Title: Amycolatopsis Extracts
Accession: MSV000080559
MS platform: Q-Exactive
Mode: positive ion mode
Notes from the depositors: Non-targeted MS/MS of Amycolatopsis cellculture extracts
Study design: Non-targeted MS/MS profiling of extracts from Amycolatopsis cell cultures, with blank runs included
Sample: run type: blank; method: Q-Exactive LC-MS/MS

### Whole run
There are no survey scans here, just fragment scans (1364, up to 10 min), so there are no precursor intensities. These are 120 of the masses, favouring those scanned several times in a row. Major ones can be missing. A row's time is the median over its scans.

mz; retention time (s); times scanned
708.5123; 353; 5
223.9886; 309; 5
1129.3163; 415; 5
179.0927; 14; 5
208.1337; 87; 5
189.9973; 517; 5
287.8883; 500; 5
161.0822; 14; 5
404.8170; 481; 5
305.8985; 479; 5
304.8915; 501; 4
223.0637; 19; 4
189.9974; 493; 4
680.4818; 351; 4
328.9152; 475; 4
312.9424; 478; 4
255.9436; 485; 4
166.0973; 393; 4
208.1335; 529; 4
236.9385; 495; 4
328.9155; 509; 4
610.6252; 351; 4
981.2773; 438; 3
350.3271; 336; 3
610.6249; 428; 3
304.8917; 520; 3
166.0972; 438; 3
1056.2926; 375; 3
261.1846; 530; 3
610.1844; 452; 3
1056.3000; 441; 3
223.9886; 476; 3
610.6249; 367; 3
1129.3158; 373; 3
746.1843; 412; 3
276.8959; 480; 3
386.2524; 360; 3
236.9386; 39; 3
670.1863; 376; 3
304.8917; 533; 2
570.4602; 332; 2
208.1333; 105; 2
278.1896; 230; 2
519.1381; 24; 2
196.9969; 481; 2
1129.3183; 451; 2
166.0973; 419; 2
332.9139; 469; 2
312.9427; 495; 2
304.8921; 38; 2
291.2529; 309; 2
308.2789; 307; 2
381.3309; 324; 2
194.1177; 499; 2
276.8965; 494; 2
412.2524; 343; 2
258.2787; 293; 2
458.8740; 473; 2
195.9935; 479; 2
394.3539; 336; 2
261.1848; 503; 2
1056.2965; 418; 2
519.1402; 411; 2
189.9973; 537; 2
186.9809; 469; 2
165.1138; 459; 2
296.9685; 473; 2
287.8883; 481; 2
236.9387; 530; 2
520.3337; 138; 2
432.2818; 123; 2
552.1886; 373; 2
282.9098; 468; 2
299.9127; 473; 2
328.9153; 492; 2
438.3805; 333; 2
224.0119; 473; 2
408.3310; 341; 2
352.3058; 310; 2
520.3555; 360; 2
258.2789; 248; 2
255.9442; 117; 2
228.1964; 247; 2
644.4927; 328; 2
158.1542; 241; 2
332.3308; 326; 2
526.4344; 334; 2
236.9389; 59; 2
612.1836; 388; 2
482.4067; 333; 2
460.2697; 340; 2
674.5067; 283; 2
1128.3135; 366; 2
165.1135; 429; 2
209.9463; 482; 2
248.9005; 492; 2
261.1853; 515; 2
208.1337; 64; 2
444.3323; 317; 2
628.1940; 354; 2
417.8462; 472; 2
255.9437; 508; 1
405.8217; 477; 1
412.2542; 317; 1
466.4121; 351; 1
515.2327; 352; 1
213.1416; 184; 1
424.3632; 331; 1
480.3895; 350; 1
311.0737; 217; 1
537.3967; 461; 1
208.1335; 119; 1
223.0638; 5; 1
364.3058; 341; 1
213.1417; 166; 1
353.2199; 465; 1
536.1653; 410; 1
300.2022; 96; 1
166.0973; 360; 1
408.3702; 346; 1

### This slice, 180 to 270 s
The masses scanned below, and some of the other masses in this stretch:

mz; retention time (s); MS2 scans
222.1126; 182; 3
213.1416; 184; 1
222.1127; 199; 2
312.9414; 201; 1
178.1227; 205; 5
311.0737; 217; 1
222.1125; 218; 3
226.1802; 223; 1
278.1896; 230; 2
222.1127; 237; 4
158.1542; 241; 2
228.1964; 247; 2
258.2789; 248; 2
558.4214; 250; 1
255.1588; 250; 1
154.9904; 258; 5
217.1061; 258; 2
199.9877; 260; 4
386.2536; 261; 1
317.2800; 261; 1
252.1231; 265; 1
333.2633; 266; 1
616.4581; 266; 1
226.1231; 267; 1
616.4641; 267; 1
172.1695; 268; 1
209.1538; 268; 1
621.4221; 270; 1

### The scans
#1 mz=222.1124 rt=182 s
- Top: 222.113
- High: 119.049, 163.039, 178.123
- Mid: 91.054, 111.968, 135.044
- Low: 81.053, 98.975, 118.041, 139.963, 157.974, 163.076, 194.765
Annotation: The ion is C12H16NO3+. Estimated probability 1.00.
Annotated peaks: 222.113 C12H16NO3+ (precursor) | 178.123 C11H16NO+ loss of CO2 | 163.076 C10H11O2+ loss of C2H5NO | 163.039 C9H7O3+ loss of C3H9N | 135.044 C8H7O2+ loss of C4H9NO | 119.049 C8H7O+ | 91.054 C7H7+

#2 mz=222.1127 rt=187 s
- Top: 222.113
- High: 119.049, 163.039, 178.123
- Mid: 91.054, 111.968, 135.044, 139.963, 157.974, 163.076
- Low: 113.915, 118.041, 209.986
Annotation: The ion is C12H16NO3+. Estimated probability 1.00.
Annotated peaks: 222.113 C12H16NO3+ (precursor) | 178.123 C11H16NO+ loss of CO2 | 163.076 C10H11O2+ loss of C2H5NO | 163.039 C9H7O3+ loss of C3H9N | 135.044 C8H7O2+ loss of C4H9NO | 119.049 C8H7O+ | 91.054 C7H7+

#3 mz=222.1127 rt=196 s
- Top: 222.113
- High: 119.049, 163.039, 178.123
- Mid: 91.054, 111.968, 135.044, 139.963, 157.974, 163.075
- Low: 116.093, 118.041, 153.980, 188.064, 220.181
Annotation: The ion is C12H16NO3+. Estimated probability 1.00.
Annotated peaks: 222.113 C12H16NO3+ (precursor) | 178.123 C11H16NO+ loss of CO2 | 163.075 C10H11O2+ loss of C2H5NO | 163.039 C9H7O3+ loss of C3H9N | 135.044 C8H7O2+ loss of C4H9NO | 119.049 C8H7O+ | 91.054 C7H7+

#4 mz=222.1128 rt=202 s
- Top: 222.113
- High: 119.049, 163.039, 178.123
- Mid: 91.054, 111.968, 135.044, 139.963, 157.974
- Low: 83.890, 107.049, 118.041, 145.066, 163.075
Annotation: The ion is C12H16NO3+. Estimated probability 1.00.
Annotated peaks: 222.113 C12H16NO3+ (precursor) | 178.123 C11H16NO+ loss of CO2 | 163.075 C10H11O2+ loss of C2H5NO | 163.039 C9H7O3+ loss of C3H9N | 135.044 C8H7O2+ loss of C4H9NO | 119.049 C8H7O+ | 107.049 C7H7O+ | 91.054 C7H7+

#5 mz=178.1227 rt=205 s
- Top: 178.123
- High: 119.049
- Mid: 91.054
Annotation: The ion is C11H16NO+. Estimated probability 1.00.
Annotated peaks: 178.123 C11H16NO+ (precursor) | 119.049 C8H7O+ loss of C3H9N | 91.054 C7H7+ loss of C4H9NO
Ranked candidates for C11H16NO [M]+: trimethyl(phenacyl)azanium, C[N+](C)(C)CC(=O)c1ccccc1 (0.15) | (2-formylphenyl)methyl-trimethylazanium, C[N+](C)(C)Cc1ccccc1C=O (0.05) | none of these (0.80)

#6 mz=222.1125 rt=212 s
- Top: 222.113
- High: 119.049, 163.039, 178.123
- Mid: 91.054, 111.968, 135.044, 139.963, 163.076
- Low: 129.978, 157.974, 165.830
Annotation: The ion is C12H16NO3+. Estimated probability 1.00.
Annotated peaks: 222.113 C12H16NO3+ (precursor) | 178.123 C11H16NO+ loss of CO2 | 163.076 C10H11O2+ loss of C2H5NO | 163.039 C9H7O3+ loss of C3H9N | 135.044 C8H7O2+ loss of C4H9NO | 119.049 C8H7O+ | 91.054 C7H7+

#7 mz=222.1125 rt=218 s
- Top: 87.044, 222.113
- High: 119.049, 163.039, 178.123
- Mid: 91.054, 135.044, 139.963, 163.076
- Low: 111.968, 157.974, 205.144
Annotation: The ion is C12H16NO3+. Estimated probability 0.99.
Annotated peaks: 222.113 C12H16NO3+ (precursor) | 178.123 C11H16NO+ loss of CO2 | 163.076 C10H11O2+ loss of C2H5NO | 163.039 C9H7O3+ loss of C3H9N | 135.044 C8H7O2+ loss of C4H9NO | 119.049 C8H7O+ | 91.054 C7H7+ | 87.044 C4H7O2+

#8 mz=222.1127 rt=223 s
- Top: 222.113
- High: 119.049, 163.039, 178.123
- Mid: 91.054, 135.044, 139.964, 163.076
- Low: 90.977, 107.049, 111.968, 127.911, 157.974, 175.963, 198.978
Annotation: The ion is C12H16NO3+. Estimated probability 1.00.
Annotated peaks: 222.113 C12H16NO3+ (precursor) | 178.123 C11H16NO+ loss of CO2 | 163.076 C10H11O2+ loss of C2H5NO | 163.039 C9H7O3+ loss of C3H9N | 135.044 C8H7O2+ loss of C4H9NO | 119.049 C8H7O+ | 91.054 C7H7+

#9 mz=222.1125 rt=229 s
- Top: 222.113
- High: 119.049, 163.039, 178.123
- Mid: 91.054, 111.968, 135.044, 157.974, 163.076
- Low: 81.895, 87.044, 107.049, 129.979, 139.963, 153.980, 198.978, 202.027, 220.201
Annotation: The ion is C12H16NO3+. Estimated probability 1.00.
Annotated peaks: 222.113 C12H16NO3+ (precursor) | 178.123 C11H16NO+ loss of CO2 | 163.076 C10H11O2+ loss of C2H5NO | 163.039 C9H7O3+ loss of C3H9N | 135.044 C8H7O2+ loss of C4H9NO | 119.049 C8H7O+ | 107.049 C7H7O+ | 91.054 C7H7+

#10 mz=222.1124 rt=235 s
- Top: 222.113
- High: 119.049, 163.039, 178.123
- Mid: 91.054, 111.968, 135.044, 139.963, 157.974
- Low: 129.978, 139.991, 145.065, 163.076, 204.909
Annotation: The ion is C12H16NO3+. Estimated probability 1.00.
Annotated peaks: 222.113 C12H16NO3+ (precursor) | 178.123 C11H16NO+ loss of CO2 | 163.076 C10H11O2+ loss of C2H5NO | 163.039 C9H7O3+ loss of C3H9N | 145.065 C10H9O+ loss of C2H7NO2 | 135.044 C8H7O2+ loss of C4H9NO | 119.049 C8H7O+ | 91.054 C7H7+

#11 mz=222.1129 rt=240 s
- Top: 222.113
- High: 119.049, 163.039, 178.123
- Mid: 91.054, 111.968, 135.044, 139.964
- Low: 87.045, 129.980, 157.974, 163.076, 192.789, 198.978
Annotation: The ion is C12H16NO3+. Estimated probability 1.00.
Annotated peaks: 222.113 C12H16NO3+ (precursor) | 178.123 C11H16NO+ loss of CO2 | 163.076 C10H11O2+ loss of C2H5NO | 163.039 C9H7O3+ loss of C3H9N | 135.044 C8H7O2+ loss of C4H9NO | 119.049 C8H7O+ | 91.054 C7H7+

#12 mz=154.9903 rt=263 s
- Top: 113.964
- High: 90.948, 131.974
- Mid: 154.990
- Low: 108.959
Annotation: Likely inorganic or metal-containing ion. Estimated probability 0.80.

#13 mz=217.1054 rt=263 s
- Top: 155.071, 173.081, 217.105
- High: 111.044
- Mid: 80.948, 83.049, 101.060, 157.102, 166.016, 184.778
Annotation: Likely formula C10H16O5 ([M+H]+, ion C10H17O5+). Estimated probability 0.79.
Annotated peaks: 217.105 C10H17O5+ (precursor) | 173.081 C8H13O4+ loss of C2H4O | 155.071 C8H11O3+ loss of C2H6O2 | 111.044 C6H7O2+ | 101.060 C5H9O2+ | 83.049 C5H7O+

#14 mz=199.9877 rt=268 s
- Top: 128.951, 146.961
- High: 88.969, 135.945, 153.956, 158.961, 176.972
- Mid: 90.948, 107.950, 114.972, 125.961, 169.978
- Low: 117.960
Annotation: Likely inorganic or metal-containing ion. Estimated probability 0.80.

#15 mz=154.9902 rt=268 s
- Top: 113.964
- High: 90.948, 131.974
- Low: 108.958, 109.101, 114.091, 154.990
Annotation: Likely inorganic or metal-containing ion. Estimated probability 0.80.

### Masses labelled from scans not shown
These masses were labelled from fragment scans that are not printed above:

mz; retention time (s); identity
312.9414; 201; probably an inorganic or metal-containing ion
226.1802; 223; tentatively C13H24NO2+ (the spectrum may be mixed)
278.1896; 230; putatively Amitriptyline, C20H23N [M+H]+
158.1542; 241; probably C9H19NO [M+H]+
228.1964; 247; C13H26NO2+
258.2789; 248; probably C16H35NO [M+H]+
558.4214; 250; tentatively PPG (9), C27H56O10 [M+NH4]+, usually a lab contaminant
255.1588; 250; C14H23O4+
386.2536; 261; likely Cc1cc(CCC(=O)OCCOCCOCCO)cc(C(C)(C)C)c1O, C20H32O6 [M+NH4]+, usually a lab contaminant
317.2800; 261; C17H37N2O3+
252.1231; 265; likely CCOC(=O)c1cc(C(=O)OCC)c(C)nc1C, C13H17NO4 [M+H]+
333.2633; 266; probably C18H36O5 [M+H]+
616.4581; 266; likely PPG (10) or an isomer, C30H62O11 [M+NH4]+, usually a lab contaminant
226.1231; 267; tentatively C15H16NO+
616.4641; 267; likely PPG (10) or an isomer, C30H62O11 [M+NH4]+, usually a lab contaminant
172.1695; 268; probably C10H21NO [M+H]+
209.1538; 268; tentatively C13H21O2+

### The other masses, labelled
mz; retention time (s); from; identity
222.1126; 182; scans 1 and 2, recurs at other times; C12H16NO3+ (perhaps background, or a peak's tail)
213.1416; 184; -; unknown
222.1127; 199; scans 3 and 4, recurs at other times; C12H16NO3+ (perhaps background, or a peak's tail)
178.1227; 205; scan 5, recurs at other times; C11H16NO+ (perhaps background, or a peak's tail)
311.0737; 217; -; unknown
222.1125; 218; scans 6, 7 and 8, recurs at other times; C12H16NO3+ (perhaps background, or a peak's tail)
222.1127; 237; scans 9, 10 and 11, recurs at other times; C12H16NO3+ (perhaps background, or a peak's tail)
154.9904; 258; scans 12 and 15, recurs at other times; probably an inorganic or metal-containing ion (perhaps background, or a peak's tail)
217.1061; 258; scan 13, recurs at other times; probably C10H16O5 [M+H]+ (perhaps background, or a peak's tail)
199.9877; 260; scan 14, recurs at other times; probably an inorganic or metal-containing ion (perhaps background, or a peak's tail)
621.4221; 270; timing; probably [M+Na]+ of the molecule that gives 616.4641 (likely PPG (10) or an isomer), usually a lab contaminant

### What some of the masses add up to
- At 267 s, 2 masses probably come from one molecule, likely PPG (10) or an isomer (C30H62O11), usually a lab contaminant: 616.4641 [M+NH4]+ and 621.4221 [M+Na]+.